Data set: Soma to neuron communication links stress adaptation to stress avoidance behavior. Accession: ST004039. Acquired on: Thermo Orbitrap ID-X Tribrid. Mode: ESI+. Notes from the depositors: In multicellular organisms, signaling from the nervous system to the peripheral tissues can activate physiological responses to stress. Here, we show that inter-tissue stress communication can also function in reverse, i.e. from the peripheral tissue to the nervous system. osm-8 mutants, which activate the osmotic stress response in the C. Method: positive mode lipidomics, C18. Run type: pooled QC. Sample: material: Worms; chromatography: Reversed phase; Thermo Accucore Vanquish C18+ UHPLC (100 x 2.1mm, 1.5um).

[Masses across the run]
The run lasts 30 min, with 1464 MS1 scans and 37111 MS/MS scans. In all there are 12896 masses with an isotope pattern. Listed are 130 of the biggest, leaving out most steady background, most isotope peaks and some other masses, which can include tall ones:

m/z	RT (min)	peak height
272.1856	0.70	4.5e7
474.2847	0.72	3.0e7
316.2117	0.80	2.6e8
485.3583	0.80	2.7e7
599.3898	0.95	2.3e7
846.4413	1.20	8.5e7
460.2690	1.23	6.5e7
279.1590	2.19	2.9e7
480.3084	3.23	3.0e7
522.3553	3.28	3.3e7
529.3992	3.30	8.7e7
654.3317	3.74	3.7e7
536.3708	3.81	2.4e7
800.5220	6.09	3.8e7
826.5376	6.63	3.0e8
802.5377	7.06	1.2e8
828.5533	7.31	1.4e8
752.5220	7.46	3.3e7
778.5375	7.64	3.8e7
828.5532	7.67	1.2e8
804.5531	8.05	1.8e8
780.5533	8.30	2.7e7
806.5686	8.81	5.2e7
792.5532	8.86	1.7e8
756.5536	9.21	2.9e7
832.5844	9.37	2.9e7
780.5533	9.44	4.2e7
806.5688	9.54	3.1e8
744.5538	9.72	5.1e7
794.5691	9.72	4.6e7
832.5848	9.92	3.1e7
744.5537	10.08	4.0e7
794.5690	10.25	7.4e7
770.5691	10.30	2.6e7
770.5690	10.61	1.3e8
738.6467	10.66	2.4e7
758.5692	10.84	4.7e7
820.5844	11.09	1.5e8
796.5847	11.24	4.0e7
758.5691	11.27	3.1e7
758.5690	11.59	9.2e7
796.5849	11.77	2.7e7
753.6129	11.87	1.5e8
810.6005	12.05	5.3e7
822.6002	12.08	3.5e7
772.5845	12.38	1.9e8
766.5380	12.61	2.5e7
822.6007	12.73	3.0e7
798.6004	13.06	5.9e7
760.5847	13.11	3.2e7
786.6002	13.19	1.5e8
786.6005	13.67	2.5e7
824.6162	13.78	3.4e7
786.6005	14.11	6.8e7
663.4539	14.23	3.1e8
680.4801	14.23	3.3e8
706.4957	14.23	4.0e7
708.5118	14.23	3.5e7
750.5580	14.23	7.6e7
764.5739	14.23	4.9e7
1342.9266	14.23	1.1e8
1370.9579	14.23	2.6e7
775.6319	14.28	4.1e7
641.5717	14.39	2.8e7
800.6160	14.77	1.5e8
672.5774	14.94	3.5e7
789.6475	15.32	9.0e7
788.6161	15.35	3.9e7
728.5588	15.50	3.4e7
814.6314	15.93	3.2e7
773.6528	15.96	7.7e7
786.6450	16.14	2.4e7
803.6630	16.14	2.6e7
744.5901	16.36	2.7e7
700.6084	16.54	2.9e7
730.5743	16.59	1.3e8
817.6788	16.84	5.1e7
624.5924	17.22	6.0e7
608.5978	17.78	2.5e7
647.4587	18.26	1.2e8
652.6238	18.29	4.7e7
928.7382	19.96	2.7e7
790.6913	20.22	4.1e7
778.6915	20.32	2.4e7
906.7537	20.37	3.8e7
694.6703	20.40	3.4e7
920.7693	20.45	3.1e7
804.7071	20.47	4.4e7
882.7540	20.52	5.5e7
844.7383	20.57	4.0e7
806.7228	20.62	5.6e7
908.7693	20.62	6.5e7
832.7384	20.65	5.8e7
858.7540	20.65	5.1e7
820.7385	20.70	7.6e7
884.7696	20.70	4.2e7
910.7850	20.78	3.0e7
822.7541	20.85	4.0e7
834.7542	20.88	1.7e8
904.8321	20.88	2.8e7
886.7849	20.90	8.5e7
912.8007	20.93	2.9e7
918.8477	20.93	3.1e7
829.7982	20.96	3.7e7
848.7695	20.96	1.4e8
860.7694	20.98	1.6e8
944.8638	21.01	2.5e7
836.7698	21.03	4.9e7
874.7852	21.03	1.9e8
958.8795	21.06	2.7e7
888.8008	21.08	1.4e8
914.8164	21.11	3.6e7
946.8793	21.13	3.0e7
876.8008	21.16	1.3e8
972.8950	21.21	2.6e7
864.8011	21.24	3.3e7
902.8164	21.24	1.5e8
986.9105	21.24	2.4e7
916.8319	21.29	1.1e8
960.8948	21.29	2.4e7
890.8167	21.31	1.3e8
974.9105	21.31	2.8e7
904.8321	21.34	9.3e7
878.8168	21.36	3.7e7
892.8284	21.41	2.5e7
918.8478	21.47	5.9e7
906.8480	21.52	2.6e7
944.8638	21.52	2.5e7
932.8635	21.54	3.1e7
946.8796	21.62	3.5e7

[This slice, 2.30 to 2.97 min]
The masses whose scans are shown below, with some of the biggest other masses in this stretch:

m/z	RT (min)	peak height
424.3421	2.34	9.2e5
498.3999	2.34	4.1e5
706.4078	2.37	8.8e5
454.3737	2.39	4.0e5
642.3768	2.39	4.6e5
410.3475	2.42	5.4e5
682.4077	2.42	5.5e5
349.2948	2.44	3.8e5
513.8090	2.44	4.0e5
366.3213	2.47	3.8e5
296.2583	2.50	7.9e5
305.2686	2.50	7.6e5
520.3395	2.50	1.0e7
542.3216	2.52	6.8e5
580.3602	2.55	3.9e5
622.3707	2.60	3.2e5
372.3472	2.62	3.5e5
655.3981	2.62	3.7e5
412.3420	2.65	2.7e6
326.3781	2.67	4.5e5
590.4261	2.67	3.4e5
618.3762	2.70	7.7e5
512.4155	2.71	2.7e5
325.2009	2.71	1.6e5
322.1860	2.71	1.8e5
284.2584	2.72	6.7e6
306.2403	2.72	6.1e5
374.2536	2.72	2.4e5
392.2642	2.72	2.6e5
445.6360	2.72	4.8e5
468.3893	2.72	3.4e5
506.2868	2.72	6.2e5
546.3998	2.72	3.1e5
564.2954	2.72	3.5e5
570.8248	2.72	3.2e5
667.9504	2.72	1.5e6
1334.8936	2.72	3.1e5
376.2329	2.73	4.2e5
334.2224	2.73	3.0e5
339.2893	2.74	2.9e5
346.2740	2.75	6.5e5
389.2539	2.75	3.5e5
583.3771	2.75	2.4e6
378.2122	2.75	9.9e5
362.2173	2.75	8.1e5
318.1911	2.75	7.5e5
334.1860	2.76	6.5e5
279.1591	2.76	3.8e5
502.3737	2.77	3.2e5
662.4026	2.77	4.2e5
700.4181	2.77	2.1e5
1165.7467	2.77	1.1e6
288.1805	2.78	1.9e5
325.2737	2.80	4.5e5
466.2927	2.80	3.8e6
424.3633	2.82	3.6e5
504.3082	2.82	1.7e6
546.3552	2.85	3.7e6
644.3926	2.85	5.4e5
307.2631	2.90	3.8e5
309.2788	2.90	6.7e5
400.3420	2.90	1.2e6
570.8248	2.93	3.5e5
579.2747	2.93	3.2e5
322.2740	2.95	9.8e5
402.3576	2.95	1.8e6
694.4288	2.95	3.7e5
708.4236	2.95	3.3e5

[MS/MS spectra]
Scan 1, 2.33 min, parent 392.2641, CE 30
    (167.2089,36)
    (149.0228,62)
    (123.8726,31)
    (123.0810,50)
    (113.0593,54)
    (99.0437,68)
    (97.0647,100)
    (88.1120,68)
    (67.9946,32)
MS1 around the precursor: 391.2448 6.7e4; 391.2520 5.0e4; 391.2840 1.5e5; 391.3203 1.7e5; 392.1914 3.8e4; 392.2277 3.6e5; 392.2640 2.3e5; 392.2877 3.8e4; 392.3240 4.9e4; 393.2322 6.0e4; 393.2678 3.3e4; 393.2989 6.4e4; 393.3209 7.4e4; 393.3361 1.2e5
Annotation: Best ion formula, uncertain: C19H38NO7+. The spectrum may be mixed.
Peak formulas, by exact mass:
  m/z 88.1120 C5H14N+
  m/z 97.0647 C6H9O+
  m/z 99.0437 C5H7O2+
  m/z 113.0593 C6H9O2+
  m/z 123.0810 C8H11O+
  m/z 149.0228 C8H5O3+

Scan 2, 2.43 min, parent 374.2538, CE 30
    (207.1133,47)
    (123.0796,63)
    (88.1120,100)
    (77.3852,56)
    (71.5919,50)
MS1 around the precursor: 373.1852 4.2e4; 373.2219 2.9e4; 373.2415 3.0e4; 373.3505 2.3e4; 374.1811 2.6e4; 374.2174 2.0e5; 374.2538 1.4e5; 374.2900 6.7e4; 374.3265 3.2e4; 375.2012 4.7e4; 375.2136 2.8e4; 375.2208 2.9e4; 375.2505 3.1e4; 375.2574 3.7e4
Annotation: Best ion formula, uncertain: C19H36NO6+. This scan alone may not settle the call. The spectrum may be mixed.
Peak formulas, by exact mass:
  m/z 88.1120 C5H14N+
  m/z 123.0796 C8H11O+

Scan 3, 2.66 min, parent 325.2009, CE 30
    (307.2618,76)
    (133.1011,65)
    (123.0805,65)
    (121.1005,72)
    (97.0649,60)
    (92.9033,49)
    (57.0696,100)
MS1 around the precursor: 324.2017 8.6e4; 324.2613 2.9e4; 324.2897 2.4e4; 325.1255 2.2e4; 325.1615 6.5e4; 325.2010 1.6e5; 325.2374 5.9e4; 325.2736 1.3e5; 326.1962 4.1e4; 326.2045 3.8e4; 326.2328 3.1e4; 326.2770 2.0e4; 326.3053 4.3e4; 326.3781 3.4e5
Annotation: The ion is C18H29O5+. This scan alone may not settle the call. The spectrum may be mixed.
Peak formulas, by exact mass:
  m/z 57.0696 C4H9+
  m/z 97.0649 C6H9O+
  m/z 121.1005 C9H13+
  m/z 123.0805 C8H11O+
  m/z 133.1011 C10H13+ (loss of C8H16O5)

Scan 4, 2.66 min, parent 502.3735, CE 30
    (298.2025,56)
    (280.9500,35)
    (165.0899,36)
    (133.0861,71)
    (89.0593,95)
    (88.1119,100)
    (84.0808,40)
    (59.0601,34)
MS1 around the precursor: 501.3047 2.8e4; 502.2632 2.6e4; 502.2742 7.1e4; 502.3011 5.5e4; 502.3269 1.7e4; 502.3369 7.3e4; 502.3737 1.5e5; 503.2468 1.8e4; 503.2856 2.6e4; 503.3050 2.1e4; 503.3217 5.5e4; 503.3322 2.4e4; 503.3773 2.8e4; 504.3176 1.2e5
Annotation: The ion is C27H52NO7+. This scan alone may not settle the call. The spectrum may be mixed.
Peak formulas, by exact mass:
  m/z 165.0899 C10H13O2+

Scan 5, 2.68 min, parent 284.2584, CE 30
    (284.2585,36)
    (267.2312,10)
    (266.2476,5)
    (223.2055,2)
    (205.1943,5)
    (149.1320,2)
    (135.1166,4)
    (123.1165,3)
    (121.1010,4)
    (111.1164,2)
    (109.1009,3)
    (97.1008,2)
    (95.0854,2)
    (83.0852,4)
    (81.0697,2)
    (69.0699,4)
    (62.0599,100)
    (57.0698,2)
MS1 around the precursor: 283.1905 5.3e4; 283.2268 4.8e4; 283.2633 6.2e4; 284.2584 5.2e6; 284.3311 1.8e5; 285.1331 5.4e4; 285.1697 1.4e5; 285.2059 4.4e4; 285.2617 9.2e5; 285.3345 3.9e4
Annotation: N-acylethanolamine; NAE 15:1; C17H33NO2; [M+H]+.
Peak formulas, by exact mass:
  m/z 62.0599 C2H8NO+
  m/z 121.1010 C9H13+
  m/z 205.1943 C15H25+
  m/z 266.2476 C17H32NO+ (loss of H2O)
  m/z 267.2312 C17H31O2+ (loss of NH3)
  m/z 284.2585 C17H34NO2+ precursor

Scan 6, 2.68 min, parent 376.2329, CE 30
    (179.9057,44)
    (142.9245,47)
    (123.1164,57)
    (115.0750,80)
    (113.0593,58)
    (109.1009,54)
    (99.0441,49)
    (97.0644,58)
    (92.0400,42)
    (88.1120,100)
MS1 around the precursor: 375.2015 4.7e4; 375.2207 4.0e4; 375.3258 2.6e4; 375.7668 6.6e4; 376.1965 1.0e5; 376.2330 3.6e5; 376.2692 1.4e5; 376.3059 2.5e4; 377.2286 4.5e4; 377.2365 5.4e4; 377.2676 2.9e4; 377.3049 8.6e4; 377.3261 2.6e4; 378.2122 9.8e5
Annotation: The ion is C18H34NO7+. This scan alone may not settle the call.
Peak formulas, by exact mass:
  m/z 88.1120 C5H14N+
  m/z 97.0644 C6H9O+
  m/z 99.0441 C5H7O2+
  m/z 109.1009 C8H13+
  m/z 113.0593 C6H9O2+
  m/z 115.0750 C6H11O2+
  m/z 123.1164 C9H15+

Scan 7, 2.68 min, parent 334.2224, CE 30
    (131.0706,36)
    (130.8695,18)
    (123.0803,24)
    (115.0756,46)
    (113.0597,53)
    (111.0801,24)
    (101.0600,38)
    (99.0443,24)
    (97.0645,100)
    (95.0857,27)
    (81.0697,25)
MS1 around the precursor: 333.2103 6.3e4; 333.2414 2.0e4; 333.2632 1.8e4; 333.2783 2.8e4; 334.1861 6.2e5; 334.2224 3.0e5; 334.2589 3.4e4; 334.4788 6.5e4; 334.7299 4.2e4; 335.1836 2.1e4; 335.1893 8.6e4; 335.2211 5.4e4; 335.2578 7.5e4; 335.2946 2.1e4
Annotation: Ion C16H32NO6+, likely [M+NH4]+ of C16H28O6; structure open. The spectrum may be mixed.
Peak formulas, by exact mass:
  m/z 81.0697 C6H9+
  m/z 95.0857 C7H11+
  m/z 97.0645 C6H9O+
  m/z 99.0443 C5H7O2+
  m/z 101.0600 C5H9O2+
  m/z 111.0801 C7H11O+
  m/z 113.0597 C6H9O2+
  m/z 115.0756 C6H11O2+
  m/z 123.0803 C8H11O+
  m/z 131.0706 C6H11O3+

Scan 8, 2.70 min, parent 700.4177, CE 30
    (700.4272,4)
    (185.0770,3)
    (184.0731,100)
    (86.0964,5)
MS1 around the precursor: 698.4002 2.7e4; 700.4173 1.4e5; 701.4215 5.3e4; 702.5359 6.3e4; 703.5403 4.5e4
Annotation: Best ion formula, uncertain: C36H63NO10P+. This ion alone may not settle the call.
Peak formulas, by exact mass:
  m/z 86.0964 C5H12N+
  m/z 184.0731 C5H15NO4P+

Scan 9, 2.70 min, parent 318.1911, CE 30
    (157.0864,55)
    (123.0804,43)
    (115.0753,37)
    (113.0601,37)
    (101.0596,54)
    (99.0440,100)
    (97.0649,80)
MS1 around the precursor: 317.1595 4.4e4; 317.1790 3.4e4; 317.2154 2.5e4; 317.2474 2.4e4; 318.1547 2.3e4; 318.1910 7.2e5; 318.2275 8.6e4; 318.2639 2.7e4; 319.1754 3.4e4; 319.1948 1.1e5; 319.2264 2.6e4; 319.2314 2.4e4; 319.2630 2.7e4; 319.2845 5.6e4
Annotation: Best ion formula, uncertain: C15H28NO6+.
Peak formulas, by exact mass:
  m/z 97.0649 C6H9O+
  m/z 99.0440 C5H7O2+
  m/z 101.0596 C5H9O2+
  m/z 113.0601 C6H9O2+
  m/z 115.0753 C6H11O2+
  m/z 123.0804 C8H11O+ (loss of C7H17NO5)
  m/z 157.0864 C8H13O3+ (loss of C7H15NO3)

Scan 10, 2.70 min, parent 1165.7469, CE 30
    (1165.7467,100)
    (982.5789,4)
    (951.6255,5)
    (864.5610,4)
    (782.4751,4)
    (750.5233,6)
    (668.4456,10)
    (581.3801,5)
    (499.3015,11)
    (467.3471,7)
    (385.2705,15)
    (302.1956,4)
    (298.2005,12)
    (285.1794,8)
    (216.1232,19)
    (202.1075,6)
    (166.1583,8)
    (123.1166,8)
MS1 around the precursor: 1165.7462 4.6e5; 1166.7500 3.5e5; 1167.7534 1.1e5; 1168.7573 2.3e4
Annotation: Fragments with one fitting formula: 166.1583 C11H20N+, 123.1166 C9H15+. No formula scored well. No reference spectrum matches.

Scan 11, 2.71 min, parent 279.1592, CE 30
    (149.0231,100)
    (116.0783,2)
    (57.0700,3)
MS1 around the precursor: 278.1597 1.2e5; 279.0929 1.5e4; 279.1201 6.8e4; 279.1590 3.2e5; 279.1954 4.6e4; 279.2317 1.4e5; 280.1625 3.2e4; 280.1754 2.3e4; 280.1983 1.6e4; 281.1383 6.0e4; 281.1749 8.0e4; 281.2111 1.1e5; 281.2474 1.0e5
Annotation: The ion is C16H23O4+. Class: Benzene and substituted derivatives.
Peak formulas, by exact mass:
  m/z 149.0231 C8H5O3+ (loss of C8H18O)
Ranked candidates for C16H22O4 [M+H]+:
  0.26 Dibutyl phthalate, CCCCOC(=O)c1ccccc1C(=O)OCCCC
  0.10 Diisobutyl phthalate, CC(C)COC(=O)c1ccccc1C(=O)OCC(C)C
  0.08 Octyl hydrogen phthalate, CCCCCCCCOC(=O)c1ccccc1C(=O)O
  0.04 MEHP, CCCCC(CC)COC(=O)c1ccccc1C(=O)O
  0.52 other

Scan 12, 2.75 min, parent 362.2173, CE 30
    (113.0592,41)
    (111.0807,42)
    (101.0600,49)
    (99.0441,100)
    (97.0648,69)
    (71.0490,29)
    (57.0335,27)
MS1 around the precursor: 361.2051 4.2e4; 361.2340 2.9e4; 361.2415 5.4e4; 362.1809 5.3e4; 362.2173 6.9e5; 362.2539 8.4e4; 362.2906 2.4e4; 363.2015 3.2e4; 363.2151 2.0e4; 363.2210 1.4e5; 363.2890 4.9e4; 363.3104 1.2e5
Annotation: The ion is C17H32NO7+.
Peak formulas, by exact mass:
  m/z 57.0335 C3H5O+
  m/z 71.0490 C4H7O+
  m/z 97.0648 C6H9O+
  m/z 99.0441 C5H7O2+
  m/z 101.0600 C5H9O2+
  m/z 111.0807 C7H11O+
  m/z 113.0592 C6H9O2+

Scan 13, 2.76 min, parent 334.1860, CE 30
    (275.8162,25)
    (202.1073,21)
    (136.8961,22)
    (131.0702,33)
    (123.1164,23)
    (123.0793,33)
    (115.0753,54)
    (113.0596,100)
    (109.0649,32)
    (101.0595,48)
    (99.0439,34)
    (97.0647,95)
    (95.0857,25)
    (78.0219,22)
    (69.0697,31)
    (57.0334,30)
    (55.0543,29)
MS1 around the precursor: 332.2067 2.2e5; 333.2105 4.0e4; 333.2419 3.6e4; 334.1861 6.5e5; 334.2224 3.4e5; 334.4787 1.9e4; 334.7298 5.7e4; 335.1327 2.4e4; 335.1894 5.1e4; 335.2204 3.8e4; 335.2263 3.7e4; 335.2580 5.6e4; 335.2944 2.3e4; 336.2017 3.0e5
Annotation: The ion is C15H28NO7+.
Peak formulas, by exact mass:
  m/z 55.0543 C4H7+
  m/z 57.0334 C3H5O+
  m/z 69.0697 C5H9+
  m/z 95.0857 C7H11+
  m/z 97.0647 C6H9O+
  m/z 99.0439 C5H7O2+
  m/z 101.0595 C5H9O2+
  m/z 109.0649 C7H9O+
  m/z 113.0596 C6H9O2+
  m/z 115.0753 C6H11O2+
  m/z 123.0793 C8H11O+
  m/z 123.1164 C9H15+
  m/z 131.0702 C6H11O3+
  m/z 202.1073 C9H16NO4+ (loss of C6H12O3)

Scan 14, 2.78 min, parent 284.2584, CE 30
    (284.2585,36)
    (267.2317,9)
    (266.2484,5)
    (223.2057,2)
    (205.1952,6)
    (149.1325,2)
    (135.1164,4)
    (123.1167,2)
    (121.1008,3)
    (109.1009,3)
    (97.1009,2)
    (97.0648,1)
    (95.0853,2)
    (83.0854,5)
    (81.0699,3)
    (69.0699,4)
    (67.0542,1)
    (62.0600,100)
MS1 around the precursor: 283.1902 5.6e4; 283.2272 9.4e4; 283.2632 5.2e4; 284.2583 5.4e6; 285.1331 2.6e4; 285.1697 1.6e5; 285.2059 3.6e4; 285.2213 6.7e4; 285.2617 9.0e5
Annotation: Lipid: NAE 15:1 (C17H33NO2, [M+H]+).
Peak formulas, by exact mass:
  m/z 62.0600 C2H8NO+
  m/z 83.0854 C6H11+
  m/z 135.1164 C10H15+
  m/z 205.1952 C15H25+
  m/z 267.2317 C17H31O2+ (loss of NH3)
  m/z 284.2585 C17H34NO2+ precursor

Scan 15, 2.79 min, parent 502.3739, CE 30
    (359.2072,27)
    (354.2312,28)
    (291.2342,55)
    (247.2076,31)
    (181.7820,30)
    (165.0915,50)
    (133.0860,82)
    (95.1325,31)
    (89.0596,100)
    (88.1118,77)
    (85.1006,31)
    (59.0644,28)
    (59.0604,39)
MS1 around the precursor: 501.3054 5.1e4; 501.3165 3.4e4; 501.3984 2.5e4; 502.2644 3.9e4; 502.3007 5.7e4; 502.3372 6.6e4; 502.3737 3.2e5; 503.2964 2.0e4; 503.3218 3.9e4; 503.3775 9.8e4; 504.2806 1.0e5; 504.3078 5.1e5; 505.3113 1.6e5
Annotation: The ion is C27H52NO7+.
Peak formulas, by exact mass:
  m/z 85.1006 C6H13+
  m/z 165.0915 C10H13O2+

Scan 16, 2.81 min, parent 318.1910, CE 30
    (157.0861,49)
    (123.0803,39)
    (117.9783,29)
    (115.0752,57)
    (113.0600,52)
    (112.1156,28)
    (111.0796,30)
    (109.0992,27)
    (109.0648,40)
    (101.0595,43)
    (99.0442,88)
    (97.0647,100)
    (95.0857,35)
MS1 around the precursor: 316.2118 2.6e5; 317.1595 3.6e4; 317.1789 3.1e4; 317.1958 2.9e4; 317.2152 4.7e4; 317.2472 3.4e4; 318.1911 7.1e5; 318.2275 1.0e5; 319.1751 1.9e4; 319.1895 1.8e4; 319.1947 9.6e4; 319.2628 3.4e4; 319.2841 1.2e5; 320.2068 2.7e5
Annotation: Ion C15H28NO6+, likely [M+NH4]+ of C15H24O6; structure open.
Peak formulas, by exact mass:
  m/z 95.0857 C7H11+
  m/z 97.0647 C6H9O+
  m/z 99.0442 C5H7O2+
  m/z 101.0595 C5H9O2+
  m/z 109.0648 C7H9O+
  m/z 111.0796 C7H11O+
  m/z 113.0600 C6H9O2+
  m/z 115.0752 C6H11O2+
  m/z 123.0803 C8H11O+ (loss of C7H17NO5)
  m/z 157.0861 C8H13O3+ (loss of C7H15NO3)

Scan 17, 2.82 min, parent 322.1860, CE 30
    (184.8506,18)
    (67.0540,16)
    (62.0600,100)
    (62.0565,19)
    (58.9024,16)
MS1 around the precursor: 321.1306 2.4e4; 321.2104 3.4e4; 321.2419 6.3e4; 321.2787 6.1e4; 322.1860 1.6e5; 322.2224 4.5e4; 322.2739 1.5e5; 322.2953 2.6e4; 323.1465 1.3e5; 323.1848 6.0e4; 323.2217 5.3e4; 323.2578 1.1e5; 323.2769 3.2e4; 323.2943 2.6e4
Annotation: Best ion formula, uncertain: C14H28NO7+. This ion alone may not settle the call. The spectrum may be mixed.
Peak formulas, by exact mass:
  m/z 62.0600 C2H8NO+
  m/z 67.0540 C5H7+

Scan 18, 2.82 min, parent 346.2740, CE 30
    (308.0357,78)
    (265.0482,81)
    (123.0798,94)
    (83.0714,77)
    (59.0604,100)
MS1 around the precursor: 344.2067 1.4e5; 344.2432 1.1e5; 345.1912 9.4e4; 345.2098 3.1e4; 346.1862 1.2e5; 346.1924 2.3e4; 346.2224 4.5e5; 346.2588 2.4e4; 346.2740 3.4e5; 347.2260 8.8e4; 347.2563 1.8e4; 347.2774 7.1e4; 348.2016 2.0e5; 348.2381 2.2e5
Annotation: Best ion formula, uncertain: C22H36NO2+. Some main peaks are unassigned, so the spectrum may be mixed. The spectrum may be mixed.

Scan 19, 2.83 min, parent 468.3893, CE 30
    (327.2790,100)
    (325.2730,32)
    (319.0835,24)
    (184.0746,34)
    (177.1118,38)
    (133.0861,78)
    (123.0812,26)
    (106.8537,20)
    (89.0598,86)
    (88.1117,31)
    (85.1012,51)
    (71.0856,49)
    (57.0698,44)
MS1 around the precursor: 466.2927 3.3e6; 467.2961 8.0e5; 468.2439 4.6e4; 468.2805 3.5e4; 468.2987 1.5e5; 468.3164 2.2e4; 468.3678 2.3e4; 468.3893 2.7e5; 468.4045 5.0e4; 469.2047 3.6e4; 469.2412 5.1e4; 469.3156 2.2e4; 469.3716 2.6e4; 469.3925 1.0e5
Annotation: Fragments with one fitting formula: 133.0861 C6H13O3+, 89.0598 C4H9O2+, 88.1117 C5H14N+, 85.1012 C6H13+, 71.0856 C5H11+, 57.0698 C4H9+. Often a marker: 133.0861 (polyethylene glycol unit), 89.0598 (polyethylene glycol unit); isomers are possible. No formula scored well. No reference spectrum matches. The spectrum may be mixed.

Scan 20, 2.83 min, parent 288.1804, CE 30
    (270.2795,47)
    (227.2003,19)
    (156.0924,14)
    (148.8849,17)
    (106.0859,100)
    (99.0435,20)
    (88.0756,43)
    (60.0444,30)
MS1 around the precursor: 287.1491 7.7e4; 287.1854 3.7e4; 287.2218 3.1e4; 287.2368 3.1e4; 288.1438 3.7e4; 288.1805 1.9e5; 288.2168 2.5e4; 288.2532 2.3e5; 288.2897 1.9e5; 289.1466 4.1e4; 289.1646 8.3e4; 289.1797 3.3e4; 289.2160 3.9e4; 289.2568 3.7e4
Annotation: Best ion formula, uncertain: C14H26NO5+. The spectrum may be mixed.
Peak formulas, by exact mass:
  m/z 60.0444 C2H6NO+
  m/z 88.0756 C4H10NO+
  m/z 99.0435 C5H7O2+ (loss of C9H19NO3)
  m/z 106.0859 C4H12NO2+ (loss of C10H14O3)
  m/z 156.0924 C12H12+•

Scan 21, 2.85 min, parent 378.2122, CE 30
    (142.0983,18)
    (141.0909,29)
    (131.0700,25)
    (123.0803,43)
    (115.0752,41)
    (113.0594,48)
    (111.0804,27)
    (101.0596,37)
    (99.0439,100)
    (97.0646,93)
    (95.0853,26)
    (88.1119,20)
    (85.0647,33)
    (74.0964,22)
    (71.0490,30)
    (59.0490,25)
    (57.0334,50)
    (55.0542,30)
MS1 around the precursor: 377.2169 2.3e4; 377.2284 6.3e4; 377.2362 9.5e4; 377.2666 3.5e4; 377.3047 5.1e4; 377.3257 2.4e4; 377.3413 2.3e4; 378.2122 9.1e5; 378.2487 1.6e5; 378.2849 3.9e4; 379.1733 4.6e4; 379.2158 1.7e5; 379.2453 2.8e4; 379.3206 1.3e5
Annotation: The ion is C17H32NO8+.
Peak formulas, by exact mass:
  m/z 55.0542 C4H7+
  m/z 57.0334 C3H5O+
  m/z 59.0490 C3H7O+
  m/z 71.0490 C4H7O+
  m/z 85.0647 C5H9O+
  m/z 95.0853 C7H11+
  m/z 97.0646 C6H9O+
  m/z 99.0439 C5H7O2+
  m/z 101.0596 C5H9O2+
  m/z 111.0804 C7H11O+
  m/z 113.0594 C6H9O2+
  m/z 115.0752 C6H11O2+
  m/z 123.0803 C8H11O+
  m/z 131.0700 C6H11O3+
  m/z 141.0909 C8H13O2+

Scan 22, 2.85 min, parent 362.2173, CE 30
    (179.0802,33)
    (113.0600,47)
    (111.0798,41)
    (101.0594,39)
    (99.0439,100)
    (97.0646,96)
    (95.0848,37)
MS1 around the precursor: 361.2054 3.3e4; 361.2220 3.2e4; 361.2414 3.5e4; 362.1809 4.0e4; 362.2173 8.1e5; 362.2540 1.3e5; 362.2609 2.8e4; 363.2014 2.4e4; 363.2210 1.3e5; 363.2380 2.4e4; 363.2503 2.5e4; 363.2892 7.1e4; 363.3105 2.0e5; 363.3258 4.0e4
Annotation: The ion is C17H32NO7+.
Peak formulas, by exact mass:
  m/z 95.0848 C7H11+
  m/z 97.0646 C6H9O+
  m/z 99.0439 C5H7O2+
  m/z 101.0594 C5H9O2+
  m/z 111.0798 C7H11O+
  m/z 113.0600 C6H9O2+

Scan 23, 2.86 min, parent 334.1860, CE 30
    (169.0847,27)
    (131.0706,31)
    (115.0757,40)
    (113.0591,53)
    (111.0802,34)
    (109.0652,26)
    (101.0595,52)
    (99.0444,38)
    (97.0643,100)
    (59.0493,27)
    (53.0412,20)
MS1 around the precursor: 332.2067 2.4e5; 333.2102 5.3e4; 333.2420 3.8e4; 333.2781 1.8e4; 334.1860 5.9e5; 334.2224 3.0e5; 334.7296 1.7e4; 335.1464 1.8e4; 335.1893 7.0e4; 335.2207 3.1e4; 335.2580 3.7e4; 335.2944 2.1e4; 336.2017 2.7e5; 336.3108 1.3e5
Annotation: Ion C15H28NO7+, likely [M+NH4]+ of C15H24O7; structure open.
Peak formulas, by exact mass:
  m/z 59.0493 C3H7O+
  m/z 97.0643 C6H9O+
  m/z 99.0444 C5H7O2+
  m/z 101.0595 C5H9O2+
  m/z 109.0652 C7H9O+
  m/z 111.0802 C7H11O+
  m/z 113.0591 C6H9O2+
  m/z 115.0757 C6H11O2+
  m/z 131.0706 C6H11O3+
  m/z 169.0847 C9H13O3+ (loss of C6H15NO4)

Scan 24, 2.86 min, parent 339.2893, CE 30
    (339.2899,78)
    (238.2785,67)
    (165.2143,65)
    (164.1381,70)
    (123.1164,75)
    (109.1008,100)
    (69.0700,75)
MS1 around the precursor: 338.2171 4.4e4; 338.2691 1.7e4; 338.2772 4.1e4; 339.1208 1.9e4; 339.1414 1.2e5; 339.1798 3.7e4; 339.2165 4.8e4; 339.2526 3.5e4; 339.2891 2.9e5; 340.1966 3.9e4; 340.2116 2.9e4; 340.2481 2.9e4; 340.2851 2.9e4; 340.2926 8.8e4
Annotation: Best ion formula, uncertain: C21H39O3+.
Peak formulas, by exact mass:
  m/z 69.0700 C5H9+
  m/z 109.1008 C8H13+
  m/z 123.1164 C9H15+
  m/z 339.2899 C21H39O3+ precursor
Ranked candidates for C21H38O3 [M+H]+:
  0.13 C=C(C)C(CO)CCC(C)=CCCC(C)CCOC(=O)C(C)(C)C
  0.07 CCC1CC(CC)C(C(C)(O)CC(=O)OC2(C(C)C)CCCC2)C1
  0.04 2-[(5-cyclohexyl-10-ethenoxydecan-5-yl)oxymethyl]oxirane, C=COCCCCCC(CCCC)(OCC1CO1)C1CCCCC1
  0.76 other

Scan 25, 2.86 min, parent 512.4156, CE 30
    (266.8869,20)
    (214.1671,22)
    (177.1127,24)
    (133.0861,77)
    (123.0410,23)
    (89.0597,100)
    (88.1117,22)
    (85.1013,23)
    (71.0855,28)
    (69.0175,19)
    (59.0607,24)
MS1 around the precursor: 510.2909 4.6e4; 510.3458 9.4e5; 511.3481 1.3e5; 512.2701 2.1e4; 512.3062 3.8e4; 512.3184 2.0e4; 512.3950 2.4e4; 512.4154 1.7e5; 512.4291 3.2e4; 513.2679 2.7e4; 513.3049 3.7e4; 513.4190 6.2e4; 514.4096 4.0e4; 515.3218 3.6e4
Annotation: The ion is C26H58NO8+. Class: Organooxygen compounds.
Peak formulas, by exact mass:
  m/z 71.0855 C5H11+
  m/z 85.1013 C6H13+
  m/z 89.0597 C4H9O2+
  m/z 133.0861 C6H13O3+
  m/z 177.1127 C8H17O4+

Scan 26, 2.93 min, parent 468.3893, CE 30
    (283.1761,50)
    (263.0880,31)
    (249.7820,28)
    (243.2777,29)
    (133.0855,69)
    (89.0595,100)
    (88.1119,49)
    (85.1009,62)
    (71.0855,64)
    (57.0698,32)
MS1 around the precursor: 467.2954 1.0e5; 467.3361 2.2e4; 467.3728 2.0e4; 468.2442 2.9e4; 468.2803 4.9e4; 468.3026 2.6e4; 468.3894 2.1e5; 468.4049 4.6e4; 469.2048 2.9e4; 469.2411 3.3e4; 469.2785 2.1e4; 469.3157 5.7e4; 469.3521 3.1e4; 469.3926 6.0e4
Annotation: The ion is C24H54NO7+. Class: Organooxygen compounds.
Peak formulas, by exact mass:
  m/z 57.0698 C4H9+
  m/z 71.0855 C5H11+
  m/z 85.1009 C6H13+

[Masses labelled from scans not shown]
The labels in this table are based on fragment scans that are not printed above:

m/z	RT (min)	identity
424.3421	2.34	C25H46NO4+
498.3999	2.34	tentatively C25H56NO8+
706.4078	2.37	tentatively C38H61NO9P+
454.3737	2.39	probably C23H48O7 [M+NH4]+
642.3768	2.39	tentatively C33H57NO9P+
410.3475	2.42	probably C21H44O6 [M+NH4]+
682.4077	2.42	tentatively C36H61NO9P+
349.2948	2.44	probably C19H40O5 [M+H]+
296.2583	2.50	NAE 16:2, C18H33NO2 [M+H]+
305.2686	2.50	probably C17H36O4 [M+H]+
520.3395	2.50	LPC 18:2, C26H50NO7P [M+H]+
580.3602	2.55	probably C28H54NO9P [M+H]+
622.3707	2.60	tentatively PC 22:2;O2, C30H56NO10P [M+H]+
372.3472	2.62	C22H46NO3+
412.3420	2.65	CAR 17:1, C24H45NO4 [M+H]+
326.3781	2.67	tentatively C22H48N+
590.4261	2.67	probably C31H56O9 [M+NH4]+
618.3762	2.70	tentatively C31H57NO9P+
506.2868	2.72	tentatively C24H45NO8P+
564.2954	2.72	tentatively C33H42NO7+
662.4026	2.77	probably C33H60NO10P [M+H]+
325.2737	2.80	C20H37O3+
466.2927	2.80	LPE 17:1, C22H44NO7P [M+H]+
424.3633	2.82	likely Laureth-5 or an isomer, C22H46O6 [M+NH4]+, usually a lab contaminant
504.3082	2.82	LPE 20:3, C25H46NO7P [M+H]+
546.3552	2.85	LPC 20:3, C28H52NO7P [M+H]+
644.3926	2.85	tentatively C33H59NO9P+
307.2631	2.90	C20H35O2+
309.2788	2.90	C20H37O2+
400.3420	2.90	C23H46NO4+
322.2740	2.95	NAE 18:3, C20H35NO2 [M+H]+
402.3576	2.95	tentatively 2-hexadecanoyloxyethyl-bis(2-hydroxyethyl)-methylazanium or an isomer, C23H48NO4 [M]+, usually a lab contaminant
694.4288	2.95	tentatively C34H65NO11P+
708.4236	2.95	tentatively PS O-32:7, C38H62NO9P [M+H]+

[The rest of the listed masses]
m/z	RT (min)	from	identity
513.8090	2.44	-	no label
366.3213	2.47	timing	probably [M+NH4]+ of the molecule that gives 349.2948 (C19H40O5)
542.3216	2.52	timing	probably [M+Na]+ of the molecule that gives 520.3395 (LPC 18:2)
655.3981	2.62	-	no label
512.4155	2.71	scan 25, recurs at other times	C26H58NO8+ (perhaps background, or a peak's tail)
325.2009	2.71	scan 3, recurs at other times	probably C18H29O5+ (the spectrum may be mixed) (perhaps background, or a peak's tail)
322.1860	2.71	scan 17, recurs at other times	tentatively C14H28NO7+ (the spectrum may be mixed) (perhaps background, or a peak's tail)
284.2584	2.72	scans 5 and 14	NAE 15:1, C17H33NO2 [M+H]+
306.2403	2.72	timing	probably [M+Na]+ of the molecule that gives 284.2584 (NAE 15:1)
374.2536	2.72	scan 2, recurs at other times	tentatively C19H36NO6+ (the spectrum may be mixed) (perhaps background, or a peak's tail)
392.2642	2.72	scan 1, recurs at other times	tentatively C19H38NO7+ (the spectrum may be mixed) (perhaps background, or a peak's tail)
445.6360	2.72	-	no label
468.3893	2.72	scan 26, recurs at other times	C24H54NO7+ (perhaps background, or a peak's tail)
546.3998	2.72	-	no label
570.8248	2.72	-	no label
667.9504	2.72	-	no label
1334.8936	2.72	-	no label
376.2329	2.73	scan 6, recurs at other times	probably C18H34NO7+ (perhaps background, or a peak's tail)
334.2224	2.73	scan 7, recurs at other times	probably C16H28O6 [M+NH4]+ (the spectrum may be mixed) (perhaps background, or a peak's tail)
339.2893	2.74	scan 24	tentatively C21H39O3+
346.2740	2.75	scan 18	tentatively C22H36NO2+ (the spectrum may be mixed)
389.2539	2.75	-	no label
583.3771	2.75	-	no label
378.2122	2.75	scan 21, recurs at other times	C17H32NO8+ (perhaps background, or a peak's tail)
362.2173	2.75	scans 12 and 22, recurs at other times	C17H32NO7+ (perhaps background, or a peak's tail)
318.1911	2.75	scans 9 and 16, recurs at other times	probably C15H24O6 [M+NH4]+ (perhaps background, or a peak's tail)
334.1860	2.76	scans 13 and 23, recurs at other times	probably C15H24O7 [M+NH4]+ (perhaps background, or a peak's tail)
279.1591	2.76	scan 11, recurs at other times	C16H23O4+ (perhaps background, or a peak's tail)
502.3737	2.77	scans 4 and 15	probably C27H52NO7+ (the spectrum may be mixed)
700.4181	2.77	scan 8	tentatively C36H63NO10P+
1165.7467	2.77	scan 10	no label
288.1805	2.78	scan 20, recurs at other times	tentatively C14H26NO5+ (the spectrum may be mixed) (perhaps background, or a peak's tail)
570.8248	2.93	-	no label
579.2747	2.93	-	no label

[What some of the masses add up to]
- At 2.44 min, 2 masses probably come from one molecule, C19H40O5: 349.2948 [M+H]+ and 366.3213 [M+NH4]+.
- At 2.50 min, 2 masses probably come from one molecule, LPC 18:2 (C26H50NO7P): 520.3395 [M+H]+ and 542.3216 [M+Na]+.
- At 2.72 min, 2 masses probably come from one molecule, NAE 15:1 (C17H33NO2): 284.2584 [M+H]+ and 306.2403 [M+Na]+.